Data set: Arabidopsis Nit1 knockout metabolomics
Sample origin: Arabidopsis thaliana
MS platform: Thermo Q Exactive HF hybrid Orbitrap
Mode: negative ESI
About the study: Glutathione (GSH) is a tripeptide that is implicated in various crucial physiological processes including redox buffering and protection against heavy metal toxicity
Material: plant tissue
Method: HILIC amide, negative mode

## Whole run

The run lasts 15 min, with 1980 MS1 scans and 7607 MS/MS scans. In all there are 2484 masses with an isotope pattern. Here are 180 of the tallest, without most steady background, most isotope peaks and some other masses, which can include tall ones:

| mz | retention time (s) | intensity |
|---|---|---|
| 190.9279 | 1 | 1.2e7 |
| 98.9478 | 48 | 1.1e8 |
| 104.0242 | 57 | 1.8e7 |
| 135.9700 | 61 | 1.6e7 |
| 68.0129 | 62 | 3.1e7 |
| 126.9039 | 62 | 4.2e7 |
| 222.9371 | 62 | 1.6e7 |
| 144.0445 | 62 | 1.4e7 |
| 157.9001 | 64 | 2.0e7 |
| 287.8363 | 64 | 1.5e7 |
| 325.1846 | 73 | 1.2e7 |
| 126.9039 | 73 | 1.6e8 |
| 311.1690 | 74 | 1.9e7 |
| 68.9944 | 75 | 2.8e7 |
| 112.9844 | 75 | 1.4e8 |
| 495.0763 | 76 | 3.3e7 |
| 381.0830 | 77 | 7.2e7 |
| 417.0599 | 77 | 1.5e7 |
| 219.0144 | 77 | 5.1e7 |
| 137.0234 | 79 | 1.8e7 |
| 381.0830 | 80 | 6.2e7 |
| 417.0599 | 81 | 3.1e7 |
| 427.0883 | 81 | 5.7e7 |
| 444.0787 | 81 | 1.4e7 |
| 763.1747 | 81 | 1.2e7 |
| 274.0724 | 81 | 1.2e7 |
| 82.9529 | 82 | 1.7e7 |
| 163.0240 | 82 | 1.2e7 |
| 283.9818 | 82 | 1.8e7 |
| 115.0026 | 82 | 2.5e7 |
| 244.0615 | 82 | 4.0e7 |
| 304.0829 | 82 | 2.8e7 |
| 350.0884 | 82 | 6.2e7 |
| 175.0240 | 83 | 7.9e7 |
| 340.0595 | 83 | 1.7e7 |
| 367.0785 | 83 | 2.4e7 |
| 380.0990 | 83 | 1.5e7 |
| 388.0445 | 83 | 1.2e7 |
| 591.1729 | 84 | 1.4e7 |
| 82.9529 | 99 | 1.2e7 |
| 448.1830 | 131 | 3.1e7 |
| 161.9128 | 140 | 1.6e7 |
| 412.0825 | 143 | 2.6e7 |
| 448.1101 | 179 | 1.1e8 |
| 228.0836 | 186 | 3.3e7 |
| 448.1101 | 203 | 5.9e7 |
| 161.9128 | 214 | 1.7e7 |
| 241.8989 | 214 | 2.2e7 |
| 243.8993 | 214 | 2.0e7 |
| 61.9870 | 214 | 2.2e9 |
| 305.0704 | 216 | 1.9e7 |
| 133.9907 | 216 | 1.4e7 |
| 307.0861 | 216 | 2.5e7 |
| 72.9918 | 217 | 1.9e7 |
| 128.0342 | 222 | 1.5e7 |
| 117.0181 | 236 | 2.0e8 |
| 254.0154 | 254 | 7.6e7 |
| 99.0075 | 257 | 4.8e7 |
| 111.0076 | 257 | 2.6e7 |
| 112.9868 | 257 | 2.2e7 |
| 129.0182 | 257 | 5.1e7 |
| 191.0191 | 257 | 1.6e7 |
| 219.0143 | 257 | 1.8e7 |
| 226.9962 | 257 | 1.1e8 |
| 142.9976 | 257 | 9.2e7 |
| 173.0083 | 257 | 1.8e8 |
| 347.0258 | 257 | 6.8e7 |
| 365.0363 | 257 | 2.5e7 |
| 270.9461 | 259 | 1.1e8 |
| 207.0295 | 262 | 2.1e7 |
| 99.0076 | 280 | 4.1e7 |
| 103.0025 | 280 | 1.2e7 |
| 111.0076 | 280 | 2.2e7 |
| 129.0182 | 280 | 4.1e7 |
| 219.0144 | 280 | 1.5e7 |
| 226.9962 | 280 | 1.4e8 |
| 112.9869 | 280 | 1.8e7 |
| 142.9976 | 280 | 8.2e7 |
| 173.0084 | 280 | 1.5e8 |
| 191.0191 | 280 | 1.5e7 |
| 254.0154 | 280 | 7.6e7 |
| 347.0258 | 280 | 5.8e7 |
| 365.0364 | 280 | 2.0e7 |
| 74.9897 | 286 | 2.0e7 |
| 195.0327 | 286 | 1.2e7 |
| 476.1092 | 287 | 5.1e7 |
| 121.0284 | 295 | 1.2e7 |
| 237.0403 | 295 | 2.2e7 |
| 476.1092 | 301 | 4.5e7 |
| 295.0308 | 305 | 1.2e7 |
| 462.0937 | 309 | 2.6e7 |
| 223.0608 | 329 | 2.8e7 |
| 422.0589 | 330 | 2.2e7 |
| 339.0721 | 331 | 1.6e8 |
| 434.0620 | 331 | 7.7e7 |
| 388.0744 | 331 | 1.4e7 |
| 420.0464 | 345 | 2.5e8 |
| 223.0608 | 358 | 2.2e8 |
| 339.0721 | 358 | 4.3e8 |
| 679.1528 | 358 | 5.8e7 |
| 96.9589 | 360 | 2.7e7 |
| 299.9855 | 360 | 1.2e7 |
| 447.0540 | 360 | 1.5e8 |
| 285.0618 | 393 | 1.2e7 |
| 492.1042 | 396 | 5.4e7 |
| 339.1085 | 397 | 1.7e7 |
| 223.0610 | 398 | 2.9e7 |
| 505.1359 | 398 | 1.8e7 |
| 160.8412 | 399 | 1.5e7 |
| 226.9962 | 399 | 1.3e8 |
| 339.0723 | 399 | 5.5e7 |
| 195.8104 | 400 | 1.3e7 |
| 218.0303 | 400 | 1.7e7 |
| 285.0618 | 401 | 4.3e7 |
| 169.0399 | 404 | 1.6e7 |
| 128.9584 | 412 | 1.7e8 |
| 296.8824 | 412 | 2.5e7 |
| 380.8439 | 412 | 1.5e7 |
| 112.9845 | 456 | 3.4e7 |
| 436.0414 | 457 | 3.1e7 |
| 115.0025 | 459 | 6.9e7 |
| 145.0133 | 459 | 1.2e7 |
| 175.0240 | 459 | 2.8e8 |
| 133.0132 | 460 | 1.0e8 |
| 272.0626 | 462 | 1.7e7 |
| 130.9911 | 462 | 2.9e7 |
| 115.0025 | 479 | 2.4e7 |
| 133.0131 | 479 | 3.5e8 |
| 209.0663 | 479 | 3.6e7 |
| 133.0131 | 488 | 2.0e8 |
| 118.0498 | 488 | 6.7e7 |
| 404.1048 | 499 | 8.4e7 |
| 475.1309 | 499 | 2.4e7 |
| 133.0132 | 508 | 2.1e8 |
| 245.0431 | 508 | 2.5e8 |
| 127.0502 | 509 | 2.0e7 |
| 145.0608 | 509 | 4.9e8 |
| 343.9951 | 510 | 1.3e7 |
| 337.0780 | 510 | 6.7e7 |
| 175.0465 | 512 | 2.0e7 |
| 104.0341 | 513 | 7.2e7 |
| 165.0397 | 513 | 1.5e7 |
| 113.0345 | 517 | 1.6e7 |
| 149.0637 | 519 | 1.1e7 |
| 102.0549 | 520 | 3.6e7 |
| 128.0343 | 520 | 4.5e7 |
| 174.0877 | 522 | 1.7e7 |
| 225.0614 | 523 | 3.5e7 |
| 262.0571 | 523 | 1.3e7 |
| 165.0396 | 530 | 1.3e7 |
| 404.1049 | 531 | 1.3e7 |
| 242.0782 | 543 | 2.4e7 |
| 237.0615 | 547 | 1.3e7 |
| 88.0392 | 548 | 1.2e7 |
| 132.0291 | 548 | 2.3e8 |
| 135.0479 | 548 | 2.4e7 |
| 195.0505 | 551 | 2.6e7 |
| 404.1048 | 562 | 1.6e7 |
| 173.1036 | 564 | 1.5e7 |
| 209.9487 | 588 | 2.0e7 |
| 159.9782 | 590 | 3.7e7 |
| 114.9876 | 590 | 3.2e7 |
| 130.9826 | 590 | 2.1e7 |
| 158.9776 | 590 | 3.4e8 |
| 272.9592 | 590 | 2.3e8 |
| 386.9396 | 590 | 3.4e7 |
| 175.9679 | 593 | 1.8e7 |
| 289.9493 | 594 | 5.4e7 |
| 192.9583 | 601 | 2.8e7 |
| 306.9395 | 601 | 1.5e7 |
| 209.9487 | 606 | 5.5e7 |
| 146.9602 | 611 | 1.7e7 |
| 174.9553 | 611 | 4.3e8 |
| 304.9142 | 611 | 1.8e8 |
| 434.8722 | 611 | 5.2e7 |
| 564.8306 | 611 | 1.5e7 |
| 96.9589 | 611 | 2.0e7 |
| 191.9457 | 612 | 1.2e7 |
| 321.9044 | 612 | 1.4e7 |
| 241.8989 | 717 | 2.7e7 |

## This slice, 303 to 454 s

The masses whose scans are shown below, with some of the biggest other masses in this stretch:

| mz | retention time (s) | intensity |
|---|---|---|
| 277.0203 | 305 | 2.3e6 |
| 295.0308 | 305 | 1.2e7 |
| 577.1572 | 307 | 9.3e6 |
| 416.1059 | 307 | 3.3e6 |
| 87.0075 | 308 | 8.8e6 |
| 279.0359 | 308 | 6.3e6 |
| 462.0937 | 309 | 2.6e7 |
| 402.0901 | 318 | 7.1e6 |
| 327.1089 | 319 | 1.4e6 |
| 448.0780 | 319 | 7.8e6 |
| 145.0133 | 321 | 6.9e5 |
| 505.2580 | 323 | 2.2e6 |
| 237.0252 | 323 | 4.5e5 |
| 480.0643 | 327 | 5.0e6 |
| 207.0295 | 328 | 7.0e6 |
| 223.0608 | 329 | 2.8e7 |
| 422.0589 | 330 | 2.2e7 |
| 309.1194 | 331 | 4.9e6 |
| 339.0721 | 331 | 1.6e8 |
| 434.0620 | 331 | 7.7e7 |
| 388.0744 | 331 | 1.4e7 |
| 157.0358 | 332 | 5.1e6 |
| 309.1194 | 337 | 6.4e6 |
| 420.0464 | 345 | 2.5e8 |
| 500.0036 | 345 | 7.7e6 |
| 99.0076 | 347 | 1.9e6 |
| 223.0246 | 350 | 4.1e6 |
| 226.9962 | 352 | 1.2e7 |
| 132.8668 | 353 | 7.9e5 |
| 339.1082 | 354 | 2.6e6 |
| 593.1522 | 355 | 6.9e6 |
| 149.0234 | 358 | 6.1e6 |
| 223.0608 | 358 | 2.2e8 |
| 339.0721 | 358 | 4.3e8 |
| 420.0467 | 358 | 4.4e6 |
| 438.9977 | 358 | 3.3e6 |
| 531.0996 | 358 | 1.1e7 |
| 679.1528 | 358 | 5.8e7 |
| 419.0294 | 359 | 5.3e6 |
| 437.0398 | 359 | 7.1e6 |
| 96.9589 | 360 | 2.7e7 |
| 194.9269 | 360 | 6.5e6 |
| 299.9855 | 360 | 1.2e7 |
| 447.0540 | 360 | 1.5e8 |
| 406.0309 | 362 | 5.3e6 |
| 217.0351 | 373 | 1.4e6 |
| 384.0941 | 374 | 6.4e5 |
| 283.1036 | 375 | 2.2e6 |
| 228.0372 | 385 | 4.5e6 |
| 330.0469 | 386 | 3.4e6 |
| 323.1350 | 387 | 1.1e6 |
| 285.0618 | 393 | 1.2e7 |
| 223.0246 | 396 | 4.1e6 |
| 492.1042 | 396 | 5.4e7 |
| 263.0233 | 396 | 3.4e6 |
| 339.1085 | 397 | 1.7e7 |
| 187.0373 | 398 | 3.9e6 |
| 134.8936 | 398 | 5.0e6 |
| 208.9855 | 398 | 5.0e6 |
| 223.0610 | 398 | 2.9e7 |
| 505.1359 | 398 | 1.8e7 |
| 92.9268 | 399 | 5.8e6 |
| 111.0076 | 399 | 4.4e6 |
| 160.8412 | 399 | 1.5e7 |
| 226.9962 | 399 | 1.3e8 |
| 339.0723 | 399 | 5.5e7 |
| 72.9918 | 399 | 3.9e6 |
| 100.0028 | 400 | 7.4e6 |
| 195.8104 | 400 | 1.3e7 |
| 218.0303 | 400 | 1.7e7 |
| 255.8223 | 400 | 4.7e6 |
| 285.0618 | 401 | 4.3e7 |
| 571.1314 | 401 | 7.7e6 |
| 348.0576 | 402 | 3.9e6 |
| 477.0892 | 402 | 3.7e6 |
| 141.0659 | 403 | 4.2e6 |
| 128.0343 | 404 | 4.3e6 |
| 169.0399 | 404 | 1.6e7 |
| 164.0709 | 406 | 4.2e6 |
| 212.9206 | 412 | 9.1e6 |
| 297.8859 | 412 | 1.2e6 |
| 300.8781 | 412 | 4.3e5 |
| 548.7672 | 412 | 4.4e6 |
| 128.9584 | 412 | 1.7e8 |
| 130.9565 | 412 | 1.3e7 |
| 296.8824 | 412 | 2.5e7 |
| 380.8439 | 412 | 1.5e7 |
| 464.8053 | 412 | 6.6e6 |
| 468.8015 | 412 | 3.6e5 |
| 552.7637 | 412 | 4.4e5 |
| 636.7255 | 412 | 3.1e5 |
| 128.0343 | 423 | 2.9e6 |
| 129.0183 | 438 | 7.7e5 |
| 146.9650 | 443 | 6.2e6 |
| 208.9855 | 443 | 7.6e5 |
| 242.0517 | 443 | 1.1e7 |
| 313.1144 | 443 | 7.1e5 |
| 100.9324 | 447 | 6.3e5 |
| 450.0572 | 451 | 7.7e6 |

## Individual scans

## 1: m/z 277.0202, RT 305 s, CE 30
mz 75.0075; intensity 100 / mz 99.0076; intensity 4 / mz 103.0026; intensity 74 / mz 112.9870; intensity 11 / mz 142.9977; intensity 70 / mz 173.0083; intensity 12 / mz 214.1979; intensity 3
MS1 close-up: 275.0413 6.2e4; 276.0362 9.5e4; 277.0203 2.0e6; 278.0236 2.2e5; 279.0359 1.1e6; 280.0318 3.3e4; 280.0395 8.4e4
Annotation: C9H9O10-; most likely C9H10O10 as [M-H]-. No structure assigned.
Peak formulas, by exact mass: 75.0075 = C2H3O3-; 99.0076 = C4H3O3-; 103.0026 = C3H3O4-; 112.9870 = C4HO4-; 142.9977 = C5H3O5-; 173.0083 = C6H5O6-

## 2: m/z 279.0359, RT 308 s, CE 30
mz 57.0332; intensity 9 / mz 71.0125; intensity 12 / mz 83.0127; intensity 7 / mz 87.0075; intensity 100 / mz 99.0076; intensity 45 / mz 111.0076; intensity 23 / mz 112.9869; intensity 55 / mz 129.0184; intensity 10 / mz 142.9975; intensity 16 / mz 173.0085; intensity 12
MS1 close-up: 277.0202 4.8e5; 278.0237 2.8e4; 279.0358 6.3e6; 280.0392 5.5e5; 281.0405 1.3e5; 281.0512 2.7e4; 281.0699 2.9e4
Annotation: Ion formula probably C9H11O10-. Another ion of the same compound would help confirm this.
Peak formulas, by exact mass: 57.0332 = C3H5O-; 71.0125 = C3H3O2-; 83.0127 = C4H3O2-; 87.0075 = C3H3O3-; 99.0076 = C4H3O3-; 111.0076 = C5H3O3-; 112.9869 = C4HO4-; 129.0184 = C5H5O4-; 142.9975 = C5H3O5-; 173.0085 = C6H5O6-

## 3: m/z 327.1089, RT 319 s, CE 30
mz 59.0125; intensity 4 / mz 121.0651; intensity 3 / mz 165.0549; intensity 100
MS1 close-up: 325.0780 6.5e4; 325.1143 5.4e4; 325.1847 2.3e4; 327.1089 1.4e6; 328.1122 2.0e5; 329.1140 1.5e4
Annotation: C15H19O8-; most likely C15H20O8 as [M-H]-. No structure assigned.
Peak formulas, by exact mass: 59.0125 = C2H3O2-; 165.0549 = C9H9O3-

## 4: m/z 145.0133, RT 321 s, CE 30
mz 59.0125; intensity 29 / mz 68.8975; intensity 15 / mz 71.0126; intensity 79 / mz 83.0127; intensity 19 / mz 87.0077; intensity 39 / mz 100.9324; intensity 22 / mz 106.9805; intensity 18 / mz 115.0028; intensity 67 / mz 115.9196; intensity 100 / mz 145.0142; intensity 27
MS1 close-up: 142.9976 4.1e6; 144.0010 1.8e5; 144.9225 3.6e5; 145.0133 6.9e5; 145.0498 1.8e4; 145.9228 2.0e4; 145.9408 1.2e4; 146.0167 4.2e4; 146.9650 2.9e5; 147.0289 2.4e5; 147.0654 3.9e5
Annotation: Ion formula probably C5H5O5-.
Peak formulas, by exact mass: 59.0125 = C2H3O2- loss of C3H2O3; 71.0126 = C3H3O2- loss of C2H2O3; 83.0127 = C4H3O2- loss of CH2O3; 87.0077 = C3H3O3- loss of C2H2O2; 115.0028 = C4H3O4- loss of CH2O; 145.0142 = precursor

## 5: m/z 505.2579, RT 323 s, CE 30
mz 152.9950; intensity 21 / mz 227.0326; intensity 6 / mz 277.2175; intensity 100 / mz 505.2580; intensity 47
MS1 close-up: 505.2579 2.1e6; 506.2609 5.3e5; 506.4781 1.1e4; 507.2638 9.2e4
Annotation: Lipid: LPG 18:3 (C24H43O9P, [M-H]-).
Peak formulas, by exact mass: 152.9950 = C3H6O5P-; 227.0326 = C13H7O4-; 505.2580 = precursor

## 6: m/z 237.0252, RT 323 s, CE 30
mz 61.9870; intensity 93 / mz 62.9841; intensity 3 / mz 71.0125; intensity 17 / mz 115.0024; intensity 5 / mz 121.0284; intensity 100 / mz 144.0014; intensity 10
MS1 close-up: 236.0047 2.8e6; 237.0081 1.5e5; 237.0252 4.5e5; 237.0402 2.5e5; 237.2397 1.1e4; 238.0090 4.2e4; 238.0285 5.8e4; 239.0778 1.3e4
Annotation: The ion is C7H9O9-. Another ion of the same compound would help confirm this.

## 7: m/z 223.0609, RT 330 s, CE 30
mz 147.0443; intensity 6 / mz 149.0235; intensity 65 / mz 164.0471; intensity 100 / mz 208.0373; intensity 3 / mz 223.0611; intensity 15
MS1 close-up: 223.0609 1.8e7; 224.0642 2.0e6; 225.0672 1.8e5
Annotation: The ion is C11H11O5-.
Peak formulas, by exact mass: 147.0443 = C9H7O2- loss of C2H4O3; 149.0235 = C8H5O3- loss of C3H6O2; 164.0471 = C9H8O3-•; 223.0611 = precursor

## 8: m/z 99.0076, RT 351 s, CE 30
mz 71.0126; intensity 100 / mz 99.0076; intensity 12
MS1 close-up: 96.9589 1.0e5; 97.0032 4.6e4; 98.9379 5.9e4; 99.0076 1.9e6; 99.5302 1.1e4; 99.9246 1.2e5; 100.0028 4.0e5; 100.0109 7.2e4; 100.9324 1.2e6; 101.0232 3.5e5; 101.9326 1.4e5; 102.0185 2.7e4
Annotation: Ion formula probably C4H3O3-.
Peak formulas, by exact mass: 71.0126 = C3H3O2- loss of CO; 99.0076 = precursor

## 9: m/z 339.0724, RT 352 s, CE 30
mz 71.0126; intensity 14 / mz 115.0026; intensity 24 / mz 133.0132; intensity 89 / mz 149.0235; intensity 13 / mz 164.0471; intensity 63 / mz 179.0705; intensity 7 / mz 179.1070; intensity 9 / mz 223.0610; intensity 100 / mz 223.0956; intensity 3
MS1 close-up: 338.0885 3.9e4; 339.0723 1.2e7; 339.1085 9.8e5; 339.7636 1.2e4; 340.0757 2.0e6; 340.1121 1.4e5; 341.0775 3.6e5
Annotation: The ion is C15H15O9-. Likely class: Cinnamic acids and derivatives.
Peak formulas, by exact mass: 71.0126 = C3H3O2-; 115.0026 = C4H3O4-; 133.0132 = C4H5O5-; 149.0235 = C8H5O3-; 164.0471 = C9H8O3-•; 179.0705 = C10H11O3-

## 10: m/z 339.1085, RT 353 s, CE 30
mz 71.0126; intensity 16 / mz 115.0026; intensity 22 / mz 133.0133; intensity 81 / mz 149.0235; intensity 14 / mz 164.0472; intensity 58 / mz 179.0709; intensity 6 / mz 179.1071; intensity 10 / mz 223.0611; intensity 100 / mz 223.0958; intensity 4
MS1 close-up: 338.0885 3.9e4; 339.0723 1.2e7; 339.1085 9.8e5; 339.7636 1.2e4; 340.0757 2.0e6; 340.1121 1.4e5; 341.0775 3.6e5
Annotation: C16H19O8-; most likely C16H20O8 as [M-H]-. No structure assigned. The spectrum may be mixed.
Peak formulas, by exact mass: 71.0126 = C3H3O2-; 115.0026 = C4H3O4-; 133.0133 = C4H5O5-; 149.0235 = C8H5O3-; 164.0472 = C9H8O3-•; 179.0709 = C10H11O3-; 179.1071 = C11H15O2-

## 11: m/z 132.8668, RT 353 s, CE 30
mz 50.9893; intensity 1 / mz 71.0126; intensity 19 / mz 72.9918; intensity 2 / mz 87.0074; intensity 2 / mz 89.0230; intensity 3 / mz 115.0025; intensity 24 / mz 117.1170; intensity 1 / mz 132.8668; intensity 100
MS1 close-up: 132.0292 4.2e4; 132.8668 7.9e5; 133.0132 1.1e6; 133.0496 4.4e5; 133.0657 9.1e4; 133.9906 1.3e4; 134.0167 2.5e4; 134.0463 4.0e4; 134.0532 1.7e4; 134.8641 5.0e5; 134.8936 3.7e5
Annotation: Not annotated. The spectrum may be mixed.

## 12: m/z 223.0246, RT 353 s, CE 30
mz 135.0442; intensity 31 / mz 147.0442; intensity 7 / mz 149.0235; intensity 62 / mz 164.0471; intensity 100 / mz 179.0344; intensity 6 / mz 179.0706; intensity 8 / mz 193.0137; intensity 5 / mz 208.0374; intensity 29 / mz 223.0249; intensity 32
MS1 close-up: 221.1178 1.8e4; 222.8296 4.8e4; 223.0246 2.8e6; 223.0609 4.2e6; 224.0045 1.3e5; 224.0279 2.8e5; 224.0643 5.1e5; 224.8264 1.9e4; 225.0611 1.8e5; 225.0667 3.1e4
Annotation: C10H7O6-; most likely C10H8O6 as [M-H]-. No structure assigned. The spectrum may be mixed.

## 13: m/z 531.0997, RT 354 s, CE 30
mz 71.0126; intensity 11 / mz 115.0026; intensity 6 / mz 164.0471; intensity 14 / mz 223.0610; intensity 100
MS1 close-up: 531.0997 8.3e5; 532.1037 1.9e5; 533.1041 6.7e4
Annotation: Tentative formulas, best first: C22H27O11S2- 0.23.

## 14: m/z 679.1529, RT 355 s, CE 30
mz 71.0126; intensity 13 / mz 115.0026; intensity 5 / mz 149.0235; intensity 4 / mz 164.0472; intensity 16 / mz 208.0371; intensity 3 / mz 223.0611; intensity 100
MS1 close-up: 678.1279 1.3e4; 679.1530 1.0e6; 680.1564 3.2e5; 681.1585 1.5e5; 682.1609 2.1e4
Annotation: The ion is C30H31O18-.

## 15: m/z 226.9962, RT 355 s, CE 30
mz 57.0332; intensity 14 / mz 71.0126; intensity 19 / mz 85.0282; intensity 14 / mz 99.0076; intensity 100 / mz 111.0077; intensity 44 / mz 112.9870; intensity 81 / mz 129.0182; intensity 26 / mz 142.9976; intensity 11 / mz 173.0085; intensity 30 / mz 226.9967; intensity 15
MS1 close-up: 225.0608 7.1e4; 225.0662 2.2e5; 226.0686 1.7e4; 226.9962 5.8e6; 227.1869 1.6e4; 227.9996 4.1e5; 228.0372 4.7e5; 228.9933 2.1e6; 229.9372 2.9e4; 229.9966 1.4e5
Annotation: C6H8ClO7-; most likely C6H9ClO7 as [M-H]-. No structure assigned.
Peak formulas, by exact mass: 57.0332 = C3H5O-; 71.0126 = C3H3O2-; 85.0282 = C4H5O2-; 99.0076 = C4H3O3-; 111.0077 = C5H3O3-; 112.9870 = C4HO4-; 129.0182 = C5H5O4- loss of CH3ClO3; 142.9976 = C5H3O5-; 173.0085 = C6H5O6-; 226.9967 = precursor
Chance of each structure: O=C1OC(C(O)CO)C2(O)OC12O as [M+Cl]-: 0.08; 5-[(1S)-1,2-dihydroxyethyl]-4-hydroperoxyoxolane-2,3-dione, O=C1OC(C(O)CO)C(OO)C1=O as [M+Cl]-: 0.07; 5-[(1S)-1,2-dihydroxyethyl]-3,3-dihydroxyoxolane-2,4-dione, O=C1OC(C(O)CO)C(=O)C1(O)O as [M+Cl]-: 0.06; O=C(O)C(O)C(O)C(Cl)C(O)C(=O)O as [M-H]- (in silico): 0.04; something else: 0.75

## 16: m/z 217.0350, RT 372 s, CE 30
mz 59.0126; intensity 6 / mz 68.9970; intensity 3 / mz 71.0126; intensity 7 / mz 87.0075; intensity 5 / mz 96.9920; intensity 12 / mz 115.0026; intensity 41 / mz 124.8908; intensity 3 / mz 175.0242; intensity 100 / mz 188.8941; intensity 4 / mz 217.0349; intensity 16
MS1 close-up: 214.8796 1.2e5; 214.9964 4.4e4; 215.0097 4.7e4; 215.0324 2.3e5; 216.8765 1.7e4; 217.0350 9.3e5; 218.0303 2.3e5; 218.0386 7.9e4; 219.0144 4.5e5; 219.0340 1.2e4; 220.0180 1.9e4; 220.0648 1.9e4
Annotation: C8H9O7-; most likely C8H10O7 as [M-H]-. No structure assigned.
Peak formulas, by exact mass: 59.0126 = C2H3O2-; 71.0126 = C3H3O2-; 87.0075 = C3H3O3-; 96.9920 = C4HO3-; 115.0026 = C4H3O4-; 175.0242 = C6H7O6- loss of C2H2O; 217.0349 = precursor
Chance of each structure for C8H10O7 [M-H]-: CC(=O)OC1=C(O)C(C(O)CO)OC1=O: 0.25; CC(=O)OC1=C(O)C(=O)OC1C(O)CO: 0.25; CC(=O)OCC(O)C1OC(=O)C(O)=C1O: 0.06; something else: 0.44

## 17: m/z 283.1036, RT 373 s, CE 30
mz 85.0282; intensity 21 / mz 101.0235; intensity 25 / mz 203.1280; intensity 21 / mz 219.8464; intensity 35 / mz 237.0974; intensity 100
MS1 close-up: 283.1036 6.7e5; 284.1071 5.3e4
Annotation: The ion is C10H19O9-.
Peak formulas, by exact mass: 85.0282 = C4H5O2-; 101.0235 = C4H5O3-; 237.0974 = C9H17O7- loss of CH2O2

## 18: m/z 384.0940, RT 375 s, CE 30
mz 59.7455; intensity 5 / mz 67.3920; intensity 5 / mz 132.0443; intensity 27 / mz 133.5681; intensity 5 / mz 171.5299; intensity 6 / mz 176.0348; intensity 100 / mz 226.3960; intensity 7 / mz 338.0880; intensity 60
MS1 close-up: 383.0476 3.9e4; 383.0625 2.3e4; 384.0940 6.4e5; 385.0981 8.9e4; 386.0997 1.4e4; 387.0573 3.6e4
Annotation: Ion formula probably C16H18NO10-.
Peak formulas, by exact mass: 132.0443 = C8H6NO-; 176.0348 = C9H6NO3-

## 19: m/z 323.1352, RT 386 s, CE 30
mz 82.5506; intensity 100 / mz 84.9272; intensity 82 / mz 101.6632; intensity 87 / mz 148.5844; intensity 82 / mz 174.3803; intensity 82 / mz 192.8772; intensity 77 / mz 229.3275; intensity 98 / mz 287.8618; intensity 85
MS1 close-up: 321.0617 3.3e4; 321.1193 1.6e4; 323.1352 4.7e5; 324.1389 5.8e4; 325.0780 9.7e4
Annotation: Ion formula probably C13H23O9-. Some main peaks are unassigned, so the spectrum may be mixed.

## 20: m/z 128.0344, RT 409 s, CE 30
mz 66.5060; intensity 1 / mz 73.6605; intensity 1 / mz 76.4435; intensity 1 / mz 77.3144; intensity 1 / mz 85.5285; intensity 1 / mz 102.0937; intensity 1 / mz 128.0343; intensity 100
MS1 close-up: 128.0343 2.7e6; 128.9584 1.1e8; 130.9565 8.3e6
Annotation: Ion formula probably C5H6NO3-. This scan alone may not settle the call.

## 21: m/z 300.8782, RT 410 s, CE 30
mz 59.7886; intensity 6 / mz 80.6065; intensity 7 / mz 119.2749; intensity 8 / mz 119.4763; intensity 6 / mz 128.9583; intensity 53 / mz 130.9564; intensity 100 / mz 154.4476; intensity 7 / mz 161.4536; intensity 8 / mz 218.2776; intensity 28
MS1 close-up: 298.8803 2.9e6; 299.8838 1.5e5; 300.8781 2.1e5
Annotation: Reads as inorganic or metal-containing ion. This scan alone may not settle the call.

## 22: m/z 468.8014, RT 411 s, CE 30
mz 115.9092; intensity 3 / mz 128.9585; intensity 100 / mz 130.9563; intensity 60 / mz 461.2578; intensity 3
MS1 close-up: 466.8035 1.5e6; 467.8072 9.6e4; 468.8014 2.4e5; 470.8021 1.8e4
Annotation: Reads as inorganic or metal-containing ion.

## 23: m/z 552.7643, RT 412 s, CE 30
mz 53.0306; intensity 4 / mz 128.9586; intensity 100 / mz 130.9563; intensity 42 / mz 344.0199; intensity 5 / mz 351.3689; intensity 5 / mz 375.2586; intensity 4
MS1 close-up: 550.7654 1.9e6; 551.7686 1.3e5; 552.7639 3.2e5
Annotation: Reads as inorganic or metal-containing ion.

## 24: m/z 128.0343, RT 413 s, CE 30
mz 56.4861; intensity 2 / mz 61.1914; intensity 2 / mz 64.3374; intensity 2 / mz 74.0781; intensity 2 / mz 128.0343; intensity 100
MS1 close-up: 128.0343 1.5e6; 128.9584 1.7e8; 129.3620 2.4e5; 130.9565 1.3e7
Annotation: The ion is C5H6NO3-. This scan alone may not settle the call.

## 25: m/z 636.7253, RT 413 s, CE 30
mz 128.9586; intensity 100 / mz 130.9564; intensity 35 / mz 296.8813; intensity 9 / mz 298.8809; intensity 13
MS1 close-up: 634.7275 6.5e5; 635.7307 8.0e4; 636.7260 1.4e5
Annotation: Reads as inorganic or metal-containing ion.

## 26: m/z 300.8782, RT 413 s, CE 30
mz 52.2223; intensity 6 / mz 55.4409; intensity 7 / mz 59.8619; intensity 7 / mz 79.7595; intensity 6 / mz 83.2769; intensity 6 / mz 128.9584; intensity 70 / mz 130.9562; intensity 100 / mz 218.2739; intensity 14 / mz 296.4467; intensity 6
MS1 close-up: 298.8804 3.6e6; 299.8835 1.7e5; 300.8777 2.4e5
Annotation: Reads as inorganic or metal-containing ion. This scan alone may not settle the call.

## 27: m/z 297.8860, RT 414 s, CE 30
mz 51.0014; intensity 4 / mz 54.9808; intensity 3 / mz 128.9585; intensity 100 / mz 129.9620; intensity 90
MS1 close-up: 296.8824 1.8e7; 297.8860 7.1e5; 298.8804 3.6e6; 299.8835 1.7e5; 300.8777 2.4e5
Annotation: Reads as inorganic or metal-containing ion.

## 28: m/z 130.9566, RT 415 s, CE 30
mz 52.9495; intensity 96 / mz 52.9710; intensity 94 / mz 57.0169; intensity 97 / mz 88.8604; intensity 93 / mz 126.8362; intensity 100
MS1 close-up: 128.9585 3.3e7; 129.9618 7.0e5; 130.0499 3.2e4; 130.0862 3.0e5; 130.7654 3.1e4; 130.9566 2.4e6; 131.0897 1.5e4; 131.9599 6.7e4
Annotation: Reads as inorganic or metal-containing ion.

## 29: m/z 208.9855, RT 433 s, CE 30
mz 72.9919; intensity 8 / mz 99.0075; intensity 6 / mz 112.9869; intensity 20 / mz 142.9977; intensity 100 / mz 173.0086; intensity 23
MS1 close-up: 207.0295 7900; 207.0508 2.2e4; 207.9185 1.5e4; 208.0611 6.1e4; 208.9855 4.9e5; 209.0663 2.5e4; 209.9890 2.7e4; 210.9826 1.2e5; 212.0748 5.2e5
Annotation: Tentatively Dehydroascorbic acid, O=C1OC(C(O)CO)C(=O)C1=O or a related isomer (C6H6O6, [M+Cl]-).
Peak formulas, by exact mass: 72.9919 = C2HO3-; 99.0075 = C4H3O3-; 112.9869 = C4HO4- loss of C2H5ClO2; 142.9977 = C5H3O5- loss of CH3ClO; 173.0086 = C6H5O6- loss of HCl
Chance of each structure for C6H6O6 [M+Cl]-: Dehydroascorbic acid, O=C1OC(C(O)CO)C(=O)C1=O: 0.40; something else: 0.60

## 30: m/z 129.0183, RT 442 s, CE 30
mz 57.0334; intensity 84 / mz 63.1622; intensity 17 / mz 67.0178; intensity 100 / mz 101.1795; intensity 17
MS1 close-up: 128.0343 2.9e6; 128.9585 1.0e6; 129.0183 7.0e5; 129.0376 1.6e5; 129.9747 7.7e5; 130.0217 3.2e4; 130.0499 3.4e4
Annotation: The ion is C5H5O4-. The spectrum may be mixed.
Peak formulas, by exact mass: 57.0334 = C3H5O- loss of C2O3; 67.0178 = C4H3O- loss of CH2O3

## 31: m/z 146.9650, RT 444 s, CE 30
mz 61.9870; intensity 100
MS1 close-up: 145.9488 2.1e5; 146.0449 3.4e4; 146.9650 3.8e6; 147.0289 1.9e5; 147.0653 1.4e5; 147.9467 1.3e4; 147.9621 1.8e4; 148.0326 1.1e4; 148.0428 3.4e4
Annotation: Reads as inorganic or metal-containing ion.

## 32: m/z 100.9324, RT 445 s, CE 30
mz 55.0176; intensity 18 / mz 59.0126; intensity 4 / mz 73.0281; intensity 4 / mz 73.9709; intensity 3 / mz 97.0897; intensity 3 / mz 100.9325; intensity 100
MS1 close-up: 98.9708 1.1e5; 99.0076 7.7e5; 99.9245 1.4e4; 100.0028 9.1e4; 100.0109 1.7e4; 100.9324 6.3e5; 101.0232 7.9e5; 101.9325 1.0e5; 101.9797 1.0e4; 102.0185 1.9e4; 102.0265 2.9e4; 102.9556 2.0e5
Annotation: Unknown. The spectrum may be mixed.

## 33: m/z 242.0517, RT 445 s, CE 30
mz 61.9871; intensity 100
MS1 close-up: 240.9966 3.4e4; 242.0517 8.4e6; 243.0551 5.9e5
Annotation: Ion formula probably C6H12NO9-. This scan alone may not settle the call.

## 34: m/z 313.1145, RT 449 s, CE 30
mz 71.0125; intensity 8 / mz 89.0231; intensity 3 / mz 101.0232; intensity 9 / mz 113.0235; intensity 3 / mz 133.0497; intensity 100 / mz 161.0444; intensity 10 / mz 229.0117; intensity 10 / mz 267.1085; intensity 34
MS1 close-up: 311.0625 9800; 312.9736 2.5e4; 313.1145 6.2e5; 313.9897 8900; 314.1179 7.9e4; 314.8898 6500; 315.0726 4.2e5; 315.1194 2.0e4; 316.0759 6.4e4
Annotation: Ion formula probably C11H21O10-.
Peak formulas, by exact mass: 71.0125 = C3H3O2-; 101.0232 = C4H5O3-; 133.0497 = C5H9O4-; 161.0444 = C6H9O5-

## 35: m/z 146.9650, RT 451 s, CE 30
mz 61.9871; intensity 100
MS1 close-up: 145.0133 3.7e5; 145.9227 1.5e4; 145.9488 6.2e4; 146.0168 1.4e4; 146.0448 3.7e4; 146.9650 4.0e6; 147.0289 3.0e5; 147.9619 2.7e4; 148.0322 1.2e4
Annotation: Reads as inorganic or metal-containing ion. This scan alone may not settle the call.

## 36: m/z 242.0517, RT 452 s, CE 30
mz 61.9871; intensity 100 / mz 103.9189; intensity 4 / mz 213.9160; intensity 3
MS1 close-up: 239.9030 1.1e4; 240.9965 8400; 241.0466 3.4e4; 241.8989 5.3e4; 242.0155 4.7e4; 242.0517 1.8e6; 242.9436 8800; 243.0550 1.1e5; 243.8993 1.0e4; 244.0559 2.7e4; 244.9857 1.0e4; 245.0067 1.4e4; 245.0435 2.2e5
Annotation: Tentative formulas, best first: C6H12NO9- 0.56. Neutral losses: C6H12O6 to 61.9871.

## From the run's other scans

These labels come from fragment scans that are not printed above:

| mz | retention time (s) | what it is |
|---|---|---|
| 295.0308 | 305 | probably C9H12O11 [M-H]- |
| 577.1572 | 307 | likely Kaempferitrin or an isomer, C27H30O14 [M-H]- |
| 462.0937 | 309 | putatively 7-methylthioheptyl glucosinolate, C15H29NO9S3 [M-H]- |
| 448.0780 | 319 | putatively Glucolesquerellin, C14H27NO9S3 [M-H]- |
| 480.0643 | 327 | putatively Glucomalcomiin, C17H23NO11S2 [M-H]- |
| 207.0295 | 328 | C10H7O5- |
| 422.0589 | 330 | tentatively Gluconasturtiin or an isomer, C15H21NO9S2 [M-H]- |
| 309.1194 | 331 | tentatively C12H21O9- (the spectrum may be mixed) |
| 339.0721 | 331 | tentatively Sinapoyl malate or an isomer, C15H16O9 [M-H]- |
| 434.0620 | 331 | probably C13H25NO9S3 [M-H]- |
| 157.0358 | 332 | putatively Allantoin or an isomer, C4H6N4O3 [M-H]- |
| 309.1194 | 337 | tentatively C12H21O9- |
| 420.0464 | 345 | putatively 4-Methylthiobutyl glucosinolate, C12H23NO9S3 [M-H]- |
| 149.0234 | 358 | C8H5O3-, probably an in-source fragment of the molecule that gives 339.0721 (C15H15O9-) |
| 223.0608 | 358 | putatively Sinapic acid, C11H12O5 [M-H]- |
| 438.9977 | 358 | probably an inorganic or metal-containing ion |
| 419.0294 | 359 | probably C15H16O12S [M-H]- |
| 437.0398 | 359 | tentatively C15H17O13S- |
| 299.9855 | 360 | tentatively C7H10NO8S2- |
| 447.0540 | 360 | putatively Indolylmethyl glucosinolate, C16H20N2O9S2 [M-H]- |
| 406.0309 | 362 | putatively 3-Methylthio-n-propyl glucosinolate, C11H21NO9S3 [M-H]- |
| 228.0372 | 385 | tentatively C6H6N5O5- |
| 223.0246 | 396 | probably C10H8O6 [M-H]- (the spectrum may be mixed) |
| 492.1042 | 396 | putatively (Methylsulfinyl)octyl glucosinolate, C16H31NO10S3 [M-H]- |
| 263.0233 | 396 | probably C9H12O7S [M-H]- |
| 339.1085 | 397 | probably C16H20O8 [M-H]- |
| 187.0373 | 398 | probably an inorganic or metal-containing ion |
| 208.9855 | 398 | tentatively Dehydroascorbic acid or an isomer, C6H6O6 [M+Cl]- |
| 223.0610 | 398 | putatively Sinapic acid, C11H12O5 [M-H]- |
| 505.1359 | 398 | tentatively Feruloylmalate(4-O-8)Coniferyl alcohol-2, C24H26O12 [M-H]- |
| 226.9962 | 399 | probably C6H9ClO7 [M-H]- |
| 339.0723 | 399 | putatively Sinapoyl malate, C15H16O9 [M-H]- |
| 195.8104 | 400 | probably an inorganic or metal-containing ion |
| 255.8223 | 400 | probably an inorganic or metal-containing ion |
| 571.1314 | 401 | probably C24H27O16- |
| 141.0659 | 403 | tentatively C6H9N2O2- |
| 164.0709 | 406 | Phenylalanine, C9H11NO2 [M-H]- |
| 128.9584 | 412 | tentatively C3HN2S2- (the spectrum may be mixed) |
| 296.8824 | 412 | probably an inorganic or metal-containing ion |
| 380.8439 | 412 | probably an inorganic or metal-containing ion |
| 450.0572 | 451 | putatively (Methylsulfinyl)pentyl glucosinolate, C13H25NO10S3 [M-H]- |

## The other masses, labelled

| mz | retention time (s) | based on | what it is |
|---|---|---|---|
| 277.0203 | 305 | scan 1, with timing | probably [M-H-H2O]- of the molecule that gives 295.0308 (C9H12O11) |
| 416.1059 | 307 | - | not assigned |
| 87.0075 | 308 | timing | probably an in-source fragment of the molecule that gives 279.0359 (tentatively C9H11O10-) |
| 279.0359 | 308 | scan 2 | tentatively C9H11O10- |
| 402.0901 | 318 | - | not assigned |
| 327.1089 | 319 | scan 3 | probably C15H20O8 [M-H]- |
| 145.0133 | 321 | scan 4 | tentatively C5H5O5- |
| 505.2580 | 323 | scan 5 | LPG 18:3, C24H43O9P [M-H]- |
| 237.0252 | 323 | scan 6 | probably C7H9O9- |
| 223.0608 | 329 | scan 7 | C11H11O5- |
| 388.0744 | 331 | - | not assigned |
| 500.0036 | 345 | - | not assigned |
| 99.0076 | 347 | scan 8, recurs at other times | tentatively C4H3O3- (perhaps background, or a peak's tail) |
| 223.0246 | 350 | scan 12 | probably C10H8O6 [M-H]- (the spectrum may be mixed) |
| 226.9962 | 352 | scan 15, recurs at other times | probably C6H9ClO7 [M-H]- (perhaps background, or a peak's tail) |
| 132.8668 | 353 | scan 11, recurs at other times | not assigned (perhaps background, or a peak's tail) |
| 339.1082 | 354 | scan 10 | probably C16H20O8 [M-H]- (the spectrum may be mixed) |
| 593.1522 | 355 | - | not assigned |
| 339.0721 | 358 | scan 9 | C15H15O9- |
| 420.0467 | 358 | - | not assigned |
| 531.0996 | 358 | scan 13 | not assigned |
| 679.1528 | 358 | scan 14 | probably C30H31O18- |
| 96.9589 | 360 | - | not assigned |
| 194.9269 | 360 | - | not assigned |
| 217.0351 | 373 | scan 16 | probably C8H10O7 [M-H]- |
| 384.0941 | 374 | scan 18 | tentatively C16H18NO10- |
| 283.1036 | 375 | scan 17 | C10H19O9- |
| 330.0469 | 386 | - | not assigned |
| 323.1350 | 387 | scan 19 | tentatively C13H23O9- (the spectrum may be mixed) |
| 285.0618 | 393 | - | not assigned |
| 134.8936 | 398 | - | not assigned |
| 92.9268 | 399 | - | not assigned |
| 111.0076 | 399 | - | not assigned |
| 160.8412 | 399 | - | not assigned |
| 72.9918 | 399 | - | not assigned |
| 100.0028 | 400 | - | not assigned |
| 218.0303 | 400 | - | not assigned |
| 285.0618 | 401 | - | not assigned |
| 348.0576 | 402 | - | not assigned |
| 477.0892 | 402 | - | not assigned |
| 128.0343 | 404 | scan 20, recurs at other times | tentatively C5H6NO3- (perhaps background, or a peak's tail) |
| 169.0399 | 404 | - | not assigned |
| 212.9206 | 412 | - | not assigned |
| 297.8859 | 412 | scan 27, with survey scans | probably an isotope peak of 296.8824 |
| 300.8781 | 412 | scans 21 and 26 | probably an inorganic or metal-containing ion |
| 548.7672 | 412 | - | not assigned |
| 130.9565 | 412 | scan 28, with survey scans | probably an isotope peak of 128.9584 |
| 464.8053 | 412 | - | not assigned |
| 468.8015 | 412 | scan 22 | probably an inorganic or metal-containing ion |
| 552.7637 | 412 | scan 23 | probably an inorganic or metal-containing ion |
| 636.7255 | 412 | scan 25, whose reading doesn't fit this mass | not assigned |
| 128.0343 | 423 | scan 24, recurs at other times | probably C5H6NO3- (perhaps background, or a peak's tail) |
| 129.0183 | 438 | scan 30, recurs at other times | C5H5O4- (the spectrum may be mixed) (perhaps background, or a peak's tail) |
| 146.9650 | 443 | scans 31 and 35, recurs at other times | probably an inorganic or metal-containing ion (perhaps background, or a peak's tail) |
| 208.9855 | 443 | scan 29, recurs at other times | tentatively Dehydroascorbic acid or an isomer, C6H6O6 [M+Cl]- (perhaps background, or a peak's tail) |
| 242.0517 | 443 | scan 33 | tentatively C6H12NO9- |
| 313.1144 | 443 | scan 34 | tentatively C11H21O10- |
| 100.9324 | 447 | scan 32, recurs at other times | not assigned (perhaps background, or a peak's tail) |

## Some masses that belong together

- At 305 s, 2 masses probably come from one molecule, C9H12O11: 295.0308 [M-H]- and 277.0203 [M-H-H2O]-.